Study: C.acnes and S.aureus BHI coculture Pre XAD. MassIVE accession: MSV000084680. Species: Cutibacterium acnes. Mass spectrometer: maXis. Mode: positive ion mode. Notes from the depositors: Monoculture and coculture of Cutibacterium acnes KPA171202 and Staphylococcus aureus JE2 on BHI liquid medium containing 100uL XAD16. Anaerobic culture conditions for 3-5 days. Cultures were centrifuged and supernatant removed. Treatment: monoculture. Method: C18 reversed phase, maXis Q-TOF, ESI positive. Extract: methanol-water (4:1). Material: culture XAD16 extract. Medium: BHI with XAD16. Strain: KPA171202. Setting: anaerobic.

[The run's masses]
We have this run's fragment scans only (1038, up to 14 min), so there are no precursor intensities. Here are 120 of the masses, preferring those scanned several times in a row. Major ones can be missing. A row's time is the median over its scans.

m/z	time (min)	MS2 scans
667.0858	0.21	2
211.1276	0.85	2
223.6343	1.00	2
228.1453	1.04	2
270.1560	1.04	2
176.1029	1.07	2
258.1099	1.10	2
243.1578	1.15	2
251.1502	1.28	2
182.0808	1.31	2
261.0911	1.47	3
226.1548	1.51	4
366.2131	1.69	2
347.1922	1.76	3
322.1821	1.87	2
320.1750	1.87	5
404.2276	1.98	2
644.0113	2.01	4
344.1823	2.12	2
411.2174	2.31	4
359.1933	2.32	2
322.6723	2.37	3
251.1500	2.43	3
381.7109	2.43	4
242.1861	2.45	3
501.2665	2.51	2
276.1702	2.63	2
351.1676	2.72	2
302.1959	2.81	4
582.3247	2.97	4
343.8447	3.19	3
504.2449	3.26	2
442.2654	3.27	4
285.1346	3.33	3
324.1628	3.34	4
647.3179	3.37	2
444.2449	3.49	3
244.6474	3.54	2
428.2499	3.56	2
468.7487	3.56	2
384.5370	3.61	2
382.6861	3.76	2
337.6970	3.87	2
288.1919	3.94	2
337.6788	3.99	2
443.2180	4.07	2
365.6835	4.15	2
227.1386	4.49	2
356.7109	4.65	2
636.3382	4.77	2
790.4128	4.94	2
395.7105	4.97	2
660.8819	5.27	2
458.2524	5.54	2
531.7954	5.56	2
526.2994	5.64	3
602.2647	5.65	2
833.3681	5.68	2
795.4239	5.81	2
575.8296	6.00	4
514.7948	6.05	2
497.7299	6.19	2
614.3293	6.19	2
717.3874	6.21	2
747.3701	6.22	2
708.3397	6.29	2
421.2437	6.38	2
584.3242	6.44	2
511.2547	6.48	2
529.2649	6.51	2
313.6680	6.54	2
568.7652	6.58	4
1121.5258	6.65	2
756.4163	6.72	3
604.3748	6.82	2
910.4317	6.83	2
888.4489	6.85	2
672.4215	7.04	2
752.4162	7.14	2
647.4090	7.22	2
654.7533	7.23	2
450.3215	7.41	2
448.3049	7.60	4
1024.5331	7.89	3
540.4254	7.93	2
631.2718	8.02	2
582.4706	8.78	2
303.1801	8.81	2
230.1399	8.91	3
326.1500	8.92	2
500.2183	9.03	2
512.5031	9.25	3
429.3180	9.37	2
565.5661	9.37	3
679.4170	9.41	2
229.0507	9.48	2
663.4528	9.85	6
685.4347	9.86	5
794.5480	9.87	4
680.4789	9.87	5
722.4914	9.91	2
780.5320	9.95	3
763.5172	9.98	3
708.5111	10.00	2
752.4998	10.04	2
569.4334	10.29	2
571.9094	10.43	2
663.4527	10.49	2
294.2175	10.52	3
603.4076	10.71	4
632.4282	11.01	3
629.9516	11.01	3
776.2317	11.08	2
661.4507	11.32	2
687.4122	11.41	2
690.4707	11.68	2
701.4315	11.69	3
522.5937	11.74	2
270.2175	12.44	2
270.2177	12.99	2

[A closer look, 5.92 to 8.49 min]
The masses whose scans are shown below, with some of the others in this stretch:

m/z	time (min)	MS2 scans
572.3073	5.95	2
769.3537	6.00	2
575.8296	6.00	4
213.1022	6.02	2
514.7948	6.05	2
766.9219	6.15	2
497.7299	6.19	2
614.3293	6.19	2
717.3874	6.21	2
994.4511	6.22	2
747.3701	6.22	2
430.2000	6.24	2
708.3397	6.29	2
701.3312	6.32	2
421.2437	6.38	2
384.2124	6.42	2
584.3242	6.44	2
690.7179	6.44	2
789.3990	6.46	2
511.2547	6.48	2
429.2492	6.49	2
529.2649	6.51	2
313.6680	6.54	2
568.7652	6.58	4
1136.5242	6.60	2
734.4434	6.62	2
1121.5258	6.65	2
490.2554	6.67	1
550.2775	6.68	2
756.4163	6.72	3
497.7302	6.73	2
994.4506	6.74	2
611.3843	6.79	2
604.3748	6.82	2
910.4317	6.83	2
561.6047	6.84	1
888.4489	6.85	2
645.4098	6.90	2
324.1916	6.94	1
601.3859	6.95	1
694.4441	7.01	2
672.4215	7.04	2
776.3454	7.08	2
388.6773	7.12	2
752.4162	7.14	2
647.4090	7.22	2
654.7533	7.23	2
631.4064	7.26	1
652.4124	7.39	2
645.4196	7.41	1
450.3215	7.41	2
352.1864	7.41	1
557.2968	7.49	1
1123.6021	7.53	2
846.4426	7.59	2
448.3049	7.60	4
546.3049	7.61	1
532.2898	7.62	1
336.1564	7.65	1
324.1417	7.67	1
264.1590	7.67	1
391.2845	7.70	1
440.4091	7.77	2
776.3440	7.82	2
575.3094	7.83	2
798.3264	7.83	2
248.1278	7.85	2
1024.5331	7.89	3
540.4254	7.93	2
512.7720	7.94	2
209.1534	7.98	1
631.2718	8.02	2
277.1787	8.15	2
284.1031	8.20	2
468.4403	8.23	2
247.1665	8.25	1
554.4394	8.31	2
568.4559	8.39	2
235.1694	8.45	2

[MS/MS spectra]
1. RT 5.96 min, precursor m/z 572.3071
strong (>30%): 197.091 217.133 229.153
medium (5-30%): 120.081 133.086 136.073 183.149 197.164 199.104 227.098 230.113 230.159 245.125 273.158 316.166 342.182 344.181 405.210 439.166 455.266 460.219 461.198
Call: Likely formula C29H41N5O7 ([M+H]+, ion C29H42N5O7+). This scan alone may not settle the call.
Peak assignments: 120.081: C8H10N+; 183.149: C10H19N2O+; 197.091: C9H13N2O3+; 197.164: C11H21N2O+; 199.104: C4H15N4O5+; 227.098: C5H15N4O6+; 230.113: C9H16N3O4+; 245.125: C9H17N4O4+; 316.166: C17H22N3O3+; 344.181: C15H26N3O6+; 460.219: C22H30N5O6+ loss of C7H12O

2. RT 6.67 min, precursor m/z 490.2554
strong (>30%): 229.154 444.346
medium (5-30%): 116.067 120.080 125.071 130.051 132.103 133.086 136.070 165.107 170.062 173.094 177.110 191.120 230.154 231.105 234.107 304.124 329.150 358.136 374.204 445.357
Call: Low-mass fragments fit 133.086 C6H13O3+, 125.071 C6H9N2O+.

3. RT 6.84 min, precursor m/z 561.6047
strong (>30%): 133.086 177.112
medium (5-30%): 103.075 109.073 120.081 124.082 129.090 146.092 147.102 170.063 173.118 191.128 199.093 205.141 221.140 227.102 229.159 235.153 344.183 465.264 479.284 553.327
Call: Low-mass fragments fit 173.118 C9H17O3+, 147.102 C7H15O3+, 146.092 C5H12N3O2+, 133.086 C6H13O3+, 120.081 C8H10N+. Often a marker: 133.086 (polyethylene glycol unit); isomers are possible.

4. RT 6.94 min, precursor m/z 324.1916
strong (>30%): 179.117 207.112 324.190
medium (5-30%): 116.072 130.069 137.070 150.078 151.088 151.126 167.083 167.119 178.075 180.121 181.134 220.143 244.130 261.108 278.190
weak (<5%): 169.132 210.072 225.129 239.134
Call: Likely formula C16H25N3O4 ([M+H]+, ion C16H26N3O4+). Class: Carboxylic acids and derivatives. This scan alone may not settle the call.
Peak assignments: 179.117: C10H15N2O+ loss of C6H11NO3; 181.134: C10H17N2O+ loss of C6H9NO3; 207.112: C11H15N2O2+ loss of C5H11NO2; 244.130: C10H18N3O4+ loss of C6H8; 324.190: C16H26N3O4+ precursor

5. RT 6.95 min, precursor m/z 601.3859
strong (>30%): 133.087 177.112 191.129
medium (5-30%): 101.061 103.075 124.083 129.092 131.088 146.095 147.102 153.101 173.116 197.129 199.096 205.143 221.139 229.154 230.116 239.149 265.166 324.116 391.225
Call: Low-mass fragments fit 147.102 C7H15O3+, 133.087 C6H13O3+. Often a marker: 133.087 (polyethylene glycol unit); isomers are possible.

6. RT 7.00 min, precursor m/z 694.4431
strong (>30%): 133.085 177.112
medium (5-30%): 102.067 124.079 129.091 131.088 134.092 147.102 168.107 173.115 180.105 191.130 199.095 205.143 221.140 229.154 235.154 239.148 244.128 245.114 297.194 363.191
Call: Low-mass fragments fit 147.102 C7H15O3+, 129.091 C7H13O2+.

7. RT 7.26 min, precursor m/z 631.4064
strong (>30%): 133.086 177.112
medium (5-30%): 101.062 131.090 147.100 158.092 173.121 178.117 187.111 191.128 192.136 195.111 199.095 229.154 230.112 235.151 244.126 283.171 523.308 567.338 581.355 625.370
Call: Low-mass fragments fit 158.092 C6H12N3O2+, 133.086 C6H13O3+. Often a marker: 133.086 (polyethylene glycol unit); isomers are possible.

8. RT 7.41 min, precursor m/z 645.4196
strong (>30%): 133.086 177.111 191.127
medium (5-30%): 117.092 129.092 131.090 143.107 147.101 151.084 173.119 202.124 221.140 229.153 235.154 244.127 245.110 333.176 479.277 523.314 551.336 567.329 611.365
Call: Ion formula probably C34H61O11+.
Peak assignments: 117.092: C6H13O2+; 129.092: C7H13O2+; 133.086: C6H13O3+; 143.107: C8H15O2+; 147.101: C7H15O3+; 177.111: C8H17O4+; 191.127: C9H19O4+; 235.154: C11H23O5+

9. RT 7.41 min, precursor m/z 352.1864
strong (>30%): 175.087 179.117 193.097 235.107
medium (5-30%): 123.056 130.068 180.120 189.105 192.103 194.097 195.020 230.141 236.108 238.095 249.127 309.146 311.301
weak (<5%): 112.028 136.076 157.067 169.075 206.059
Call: Ion formula probably C17H26N3O5+.
Peak assignments: 136.076: C8H10NO+; 169.075: C11H9N2+; 175.087: C10H11N2O+ loss of C7H15NO4; 179.117: C10H15N2O+ loss of C7H11NO4; 193.097: C10H13N2O2+ loss of C7H13NO3; 206.059: C14H8NO+; 235.107: C12H15N2O3+ loss of C5H11NO2; 309.146: C15H21N2O5+ loss of C2H5N

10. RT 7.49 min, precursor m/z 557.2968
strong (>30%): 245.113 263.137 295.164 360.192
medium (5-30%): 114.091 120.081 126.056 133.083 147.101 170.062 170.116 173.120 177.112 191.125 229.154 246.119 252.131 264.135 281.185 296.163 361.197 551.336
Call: Likely formula C29H40N4O7 ([M+H]+, ion C29H41N4O7+).
Peak assignments: 114.091: C6H12NO+; 120.081: C8H10N+; 126.056: C6H8NO2+; 147.101: C7H15O3+; 173.120: C12H15N+•; 229.154: C11H21N2O3+; 245.113: C10H17N2O5+; 264.135: C13H18N3O3+; 281.185: C15H25N2O3+; 295.164: C15H23N2O4+; 296.163: C19H22NO2+; 360.192: C19H26N3O4+ loss of C10H15NO3

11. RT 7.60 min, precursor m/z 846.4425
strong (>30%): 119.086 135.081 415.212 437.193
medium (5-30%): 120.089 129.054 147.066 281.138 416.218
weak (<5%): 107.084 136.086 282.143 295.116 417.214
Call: Low-mass fragments fit 135.081 C9H11O+, 119.086 C9H11+.

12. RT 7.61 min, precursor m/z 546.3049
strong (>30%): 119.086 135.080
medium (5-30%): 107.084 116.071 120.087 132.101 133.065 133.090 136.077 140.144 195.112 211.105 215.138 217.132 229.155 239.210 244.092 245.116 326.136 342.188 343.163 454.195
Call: Ion formula probably C30H44NO8+. This scan alone may not settle the call.
Peak assignments: 119.086: C9H11+; 133.065: C9H9O+; 135.080: C9H11O+

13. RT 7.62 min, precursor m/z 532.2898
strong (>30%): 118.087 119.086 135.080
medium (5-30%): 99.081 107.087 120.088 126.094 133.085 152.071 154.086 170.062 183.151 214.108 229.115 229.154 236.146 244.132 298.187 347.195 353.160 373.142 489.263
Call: Ion formula probably C29H42NO8+.
Peak assignments: 99.081: C6H11O+; 118.087: C5H12NO2+; 119.086: C9H11+; 135.080: C9H11O+; 152.071: C8H10NO2+; 154.086: C8H12NO2+; 214.108: C10H16NO4+; 298.187: C12H28NO7+; 353.160: C18H25O7+ loss of C11H17NO

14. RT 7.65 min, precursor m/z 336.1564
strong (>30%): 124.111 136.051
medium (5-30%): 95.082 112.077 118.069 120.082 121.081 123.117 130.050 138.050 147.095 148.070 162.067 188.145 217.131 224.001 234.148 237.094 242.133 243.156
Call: Low-mass fragments fit 130.050 C5H8NO3+, 123.117 C9H15+.

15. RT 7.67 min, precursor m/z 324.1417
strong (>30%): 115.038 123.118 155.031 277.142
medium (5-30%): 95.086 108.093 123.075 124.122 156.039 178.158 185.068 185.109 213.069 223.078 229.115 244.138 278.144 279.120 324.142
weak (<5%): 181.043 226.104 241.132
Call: Likely formula C14H23NO6 ([M+Na]+, ion C14H23NNaO6+).
Peak assignments: 95.086: C7H11+; 115.038: C5H7O3+; 155.031: C5H8NaO4+ loss of C9H15NO2; 185.068: C8H11NO4+•; 226.104: C9H17NNaO4+ loss of C5H6O2; 279.120: C13H20NaO5+ loss of CH3NO; 324.142: C14H23NNaO6+ precursor

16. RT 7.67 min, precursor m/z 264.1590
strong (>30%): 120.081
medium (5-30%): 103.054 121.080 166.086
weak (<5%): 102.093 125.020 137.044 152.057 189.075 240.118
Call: Tentatively 2-(4-methylpentanoylamino)-3-phenylpropanoic acid, CC(C)CCC(=O)NC(Cc1ccccc1)C(=O)O or a related isomer (C15H21NO3, [M+H]+). Class: Carboxylic acids and derivatives.
Peak assignments: 103.054: C8H7+ loss of C7H15NO3; 120.081: C8H10N+ loss of C7H12O3; 166.086: C9H12NO2+ loss of C6H10O

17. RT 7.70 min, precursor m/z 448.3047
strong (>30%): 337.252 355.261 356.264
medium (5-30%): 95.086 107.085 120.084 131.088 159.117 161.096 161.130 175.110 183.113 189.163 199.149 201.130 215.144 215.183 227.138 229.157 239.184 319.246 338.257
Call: Composition C26H42NO5+; not identified further. This scan alone may not settle the call.

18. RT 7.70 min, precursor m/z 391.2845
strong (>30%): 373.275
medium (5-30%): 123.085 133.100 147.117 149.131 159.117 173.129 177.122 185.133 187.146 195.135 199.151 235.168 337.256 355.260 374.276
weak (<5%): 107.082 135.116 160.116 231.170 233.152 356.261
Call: Likely formula C24H38O4 ([M+H]+, ion C24H39O4+). This scan alone may not settle the call.
Peak assignments: 135.116: C10H15+; 147.117: C11H15+; 159.117: C12H15+; 185.133: C14H17+; 235.168: C15H23O2+ loss of C9H16O2; 373.275: C24H37O3+ loss of H2O

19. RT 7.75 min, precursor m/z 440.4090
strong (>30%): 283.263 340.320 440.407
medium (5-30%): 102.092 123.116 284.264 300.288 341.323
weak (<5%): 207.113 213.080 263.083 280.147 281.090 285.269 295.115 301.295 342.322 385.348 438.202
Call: Likely formula C27H53NO3 ([M+H]+, ion C27H54NO3+). Class: Fatty Acyls. This scan alone may not settle the call.
Possible structures for C27H53NO3 [M+H]+ (probability): CCCCCCCCCCCCCCCC(=O)OCCN1C(C)(C)CC(O)CC1(C)C (in silico), p=0.19; none of these, p=0.81
Peak assignments: 102.092: C5H12NO+; 123.116: C9H15+; 283.263: C18H35O2+ loss of C9H19NO; 300.288: C18H38NO2+ loss of C9H16O; 340.320: C21H42NO2+ loss of C6H12O; 440.407: C27H54NO3+ precursor

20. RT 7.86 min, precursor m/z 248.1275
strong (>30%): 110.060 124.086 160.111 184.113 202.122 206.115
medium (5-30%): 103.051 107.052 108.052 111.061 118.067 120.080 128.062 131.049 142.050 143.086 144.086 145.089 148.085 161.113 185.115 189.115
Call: Ion formula probably C14H18NO3+. The call may need more than this one scan.
Peak assignments: 110.060: C6H8NO+ loss of C8H10O2; 120.080: C8H10N+ loss of C6H8O3; 128.062: C10H8+•; 131.049: C9H7O+ loss of C5H11NO2; 142.050: C6H8NO3+ loss of C8H10; 143.086: C11H11+ loss of C3H7NO3; 145.089: C10H11N+•; 184.113: C13H14N+ loss of CH2O2 + H2O; 189.115: C12H15NO+•; 202.122: C13H16NO+ loss of CH2O2

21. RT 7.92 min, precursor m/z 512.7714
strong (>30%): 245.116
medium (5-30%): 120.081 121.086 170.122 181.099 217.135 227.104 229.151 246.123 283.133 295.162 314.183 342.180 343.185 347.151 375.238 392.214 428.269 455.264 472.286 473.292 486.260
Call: Low-mass fragments fit 121.086 C5H13O3+, 120.081 C8H10N+.

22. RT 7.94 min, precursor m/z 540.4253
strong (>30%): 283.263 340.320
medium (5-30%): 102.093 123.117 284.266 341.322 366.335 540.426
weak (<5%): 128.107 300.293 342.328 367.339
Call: Likely formula C31H57NO6 ([M+H]+, ion C31H58NO6+). Class: Fatty Acyls.
Possible structures for C31H57NO6 [M+H]+ (probability): CCCCCCCCCCCCCCCC(=O)OCCN1C(C)(C)CC(OC(=O)CCC(=O)O)CC1(C)C (in silico), p=0.23; none of these, p=0.77
Peak assignments: 123.117: C9H15+; 283.263: C18H35O2+; 340.320: C21H42NO2+; 366.335: C23H44NO2+ loss of C8H14O4; 540.426: C31H58NO6+ precursor

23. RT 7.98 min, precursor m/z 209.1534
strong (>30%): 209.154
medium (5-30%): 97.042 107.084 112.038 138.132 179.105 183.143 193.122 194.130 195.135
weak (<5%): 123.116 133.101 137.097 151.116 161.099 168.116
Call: Likely formula C13H20O2 ([M+H]+, ion C13H21O2+).

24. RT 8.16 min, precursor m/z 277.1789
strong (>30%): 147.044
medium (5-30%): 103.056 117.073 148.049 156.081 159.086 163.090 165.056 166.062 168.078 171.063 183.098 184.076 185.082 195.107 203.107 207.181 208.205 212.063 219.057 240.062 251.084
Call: Likely formula C17H24O3 ([M+H]+, ion C17H25O3+).
Possible structures for C17H24O3 [M+H]+ (probability): 2-ethylhexyl 3-(4-hydroxyphenyl)prop-2-enoate, CCCCC(CC)COC(=O)C=Cc1ccc(O)cc1, p=0.10; none of these, p=0.90
Peak assignments: 147.044: C9H7O2+ loss of C8H18O; 203.107: C13H15O2+ loss of C4H10O

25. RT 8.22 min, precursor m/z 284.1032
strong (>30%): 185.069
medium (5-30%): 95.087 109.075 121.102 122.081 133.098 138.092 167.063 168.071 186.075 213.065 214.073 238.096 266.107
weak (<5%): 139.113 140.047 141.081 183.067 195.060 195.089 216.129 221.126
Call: Ion formula probably C15H14N3O3+. This scan alone may not settle the call. Some main peaks are unassigned, so the spectrum may be mixed.

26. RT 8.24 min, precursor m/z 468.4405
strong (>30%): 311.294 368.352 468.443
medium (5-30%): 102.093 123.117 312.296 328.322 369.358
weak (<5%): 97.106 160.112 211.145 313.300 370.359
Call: Tentatively CCCCCCCCCCCCCCCCCC(=O)OCCN1C(C)(C)CC(O)CC1(C)C or a related isomer (C29H57NO3, [M+H]+). Class: Fatty Acyls.
Peak assignments: 123.117: C9H15+; 311.294: C20H39O2+ loss of C9H19NO; 328.322: C20H42NO2+ loss of C9H16O; 368.352: C23H46NO2+ loss of C6H12O; 468.443: C29H58NO3+ precursor

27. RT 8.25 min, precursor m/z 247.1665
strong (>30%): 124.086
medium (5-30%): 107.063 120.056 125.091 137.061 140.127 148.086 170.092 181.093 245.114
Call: Ion formula probably C12H19N6+. This scan alone may not settle the call.
Peak assignments: 120.056: C6H6N3+ loss of C6H13N3; 124.086: C6H10N3+ loss of C6H9N3; 148.086: C8H10N3+ loss of C4H9N3

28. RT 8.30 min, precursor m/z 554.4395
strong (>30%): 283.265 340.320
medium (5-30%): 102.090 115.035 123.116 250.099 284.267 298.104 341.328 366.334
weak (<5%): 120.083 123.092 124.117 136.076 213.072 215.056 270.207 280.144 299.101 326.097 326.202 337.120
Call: Composition C32H60NO6+; not identified further. Class: Fatty Acyls. This scan alone may not settle the call.
Peak assignments: 102.090: C5H12NO+; 123.116: C9H15+; 136.076: C8H10NO+; 340.320: C21H42NO2+

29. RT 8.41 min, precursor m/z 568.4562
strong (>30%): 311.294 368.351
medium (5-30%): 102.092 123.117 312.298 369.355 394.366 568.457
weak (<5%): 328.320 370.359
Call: Likely formula C33H61NO6 ([M+H]+, ion C33H62NO6+).
Possible structures for C33H61NO6 [M+H]+ (probability): CCCCCCCCCCCCCCCCCC(=O)OCCN1C(C)(C)CC(OC(=O)CCC(=O)O)CC1(C)C (in silico), p=0.21; none of these, p=0.79
Peak assignments: 102.092: C5H12NO+; 123.117: C9H15+; 311.294: C20H39O2+; 368.351: C23H46NO2+; 568.457: C33H62NO6+ precursor

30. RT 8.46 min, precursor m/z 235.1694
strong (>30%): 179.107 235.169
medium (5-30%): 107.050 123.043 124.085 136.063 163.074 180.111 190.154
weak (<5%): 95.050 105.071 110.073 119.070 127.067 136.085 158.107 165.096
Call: Likely formula C15H22O2 ([M+H]+, ion C15H23O2+). This scan alone may not settle the call.
Possible structures for C15H22O2 [M+H]+ (probability): CCc1ccc(C(=O)OC(CC)C(C)C)cc1, p=0.10; butyl 4-tert-butylbenzoate, CCCCOC(=O)c1ccc(C(C)(C)C)cc1, p=0.04; heptyl 2-methylbenzoate, CCCCCCCOC(=O)c1ccccc1C, p=0.04; none of these, p=0.82
Peak assignments: 107.050: C7H7O+ loss of C8H16O; 179.107: C11H15O2+ loss of C4H8; 235.169: C15H23O2+ precursor

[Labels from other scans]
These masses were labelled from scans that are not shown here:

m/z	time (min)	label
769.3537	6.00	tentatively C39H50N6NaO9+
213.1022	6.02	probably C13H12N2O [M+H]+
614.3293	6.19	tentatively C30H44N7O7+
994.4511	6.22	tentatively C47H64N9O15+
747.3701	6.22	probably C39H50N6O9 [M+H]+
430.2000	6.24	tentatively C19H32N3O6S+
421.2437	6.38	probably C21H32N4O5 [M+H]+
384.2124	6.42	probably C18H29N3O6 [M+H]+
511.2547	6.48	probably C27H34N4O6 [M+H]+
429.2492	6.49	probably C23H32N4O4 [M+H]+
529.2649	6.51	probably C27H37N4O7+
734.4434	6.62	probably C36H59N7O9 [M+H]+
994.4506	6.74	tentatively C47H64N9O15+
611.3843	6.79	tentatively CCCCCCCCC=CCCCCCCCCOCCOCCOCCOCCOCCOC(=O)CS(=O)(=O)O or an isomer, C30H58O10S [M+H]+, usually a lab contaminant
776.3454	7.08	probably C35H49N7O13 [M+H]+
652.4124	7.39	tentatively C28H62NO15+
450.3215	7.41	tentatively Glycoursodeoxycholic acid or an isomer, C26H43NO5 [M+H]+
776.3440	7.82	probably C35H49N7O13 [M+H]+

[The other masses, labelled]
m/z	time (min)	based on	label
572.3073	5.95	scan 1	probably C29H41N5O7 [M+H]+
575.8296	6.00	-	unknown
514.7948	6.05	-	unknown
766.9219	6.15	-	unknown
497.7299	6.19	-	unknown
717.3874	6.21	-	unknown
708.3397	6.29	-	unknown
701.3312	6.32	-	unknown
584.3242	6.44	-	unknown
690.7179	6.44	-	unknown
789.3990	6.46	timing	probably [2M+Na]+ of the molecule that gives 384.2124 (C18H29N3O6)
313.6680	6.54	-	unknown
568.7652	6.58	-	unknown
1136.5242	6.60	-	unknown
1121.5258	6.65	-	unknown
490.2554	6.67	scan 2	unknown
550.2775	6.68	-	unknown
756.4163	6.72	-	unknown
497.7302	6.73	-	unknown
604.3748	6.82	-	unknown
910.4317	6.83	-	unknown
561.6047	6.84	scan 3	unknown
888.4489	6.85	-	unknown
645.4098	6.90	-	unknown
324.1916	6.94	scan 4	probably C16H25N3O4 [M+H]+
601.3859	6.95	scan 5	unknown
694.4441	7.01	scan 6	unknown
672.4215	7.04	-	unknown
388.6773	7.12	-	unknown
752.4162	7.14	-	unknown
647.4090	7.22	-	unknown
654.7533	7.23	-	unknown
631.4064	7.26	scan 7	unknown
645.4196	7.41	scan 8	tentatively C34H61O11+
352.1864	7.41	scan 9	tentatively C17H26N3O5+
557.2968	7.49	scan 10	probably C29H40N4O7 [M+H]+
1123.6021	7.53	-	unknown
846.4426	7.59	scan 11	unknown
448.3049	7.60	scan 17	probably C26H42NO5+
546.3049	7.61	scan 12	tentatively C30H44NO8+
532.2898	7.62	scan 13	tentatively C29H42NO8+
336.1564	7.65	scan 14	unknown
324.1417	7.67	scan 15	probably C14H23NO6 [M+Na]+
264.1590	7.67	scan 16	tentatively 2-(4-methylpentanoylamino)-3-phenylpropanoic acid or an isomer, C15H21NO3 [M+H]+
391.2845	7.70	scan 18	probably C24H38O4 [M+H]+
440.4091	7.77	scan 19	probably C27H53NO3 [M+H]+
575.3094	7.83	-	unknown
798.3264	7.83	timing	probably [M+Na]+ of the molecule that gives 776.3440 (C35H49N7O13)
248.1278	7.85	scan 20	tentatively C14H18NO3+
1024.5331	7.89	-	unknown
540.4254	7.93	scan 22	probably C31H57NO6 [M+H]+
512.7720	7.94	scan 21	unknown
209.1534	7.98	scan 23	probably C13H20O2 [M+H]+
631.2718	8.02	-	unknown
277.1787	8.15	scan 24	probably C17H24O3 [M+H]+
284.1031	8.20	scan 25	tentatively C15H14N3O3+ (the spectrum may be mixed)
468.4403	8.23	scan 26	tentatively CCCCCCCCCCCCCCCCCC(=O)OCCN1C(C)(C)CC(O)CC1(C)C or an isomer, C29H57NO3 [M+H]+, usually a lab contaminant
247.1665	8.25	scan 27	tentatively C12H19N6+
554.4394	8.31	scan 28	probably C32H60NO6+
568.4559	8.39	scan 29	probably C33H61NO6 [M+H]+
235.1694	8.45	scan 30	probably C15H22O2 [M+H]+

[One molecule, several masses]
- At 6.42 min, 2 masses probably come from one molecule, C18H29N3O6: 384.2124 [M+H]+ and 789.3990 [2M+Na]+.
- At 7.82 min, 2 masses probably come from one molecule, C35H49N7O13: 776.3440 [M+H]+ and 798.3264 [M+Na]+.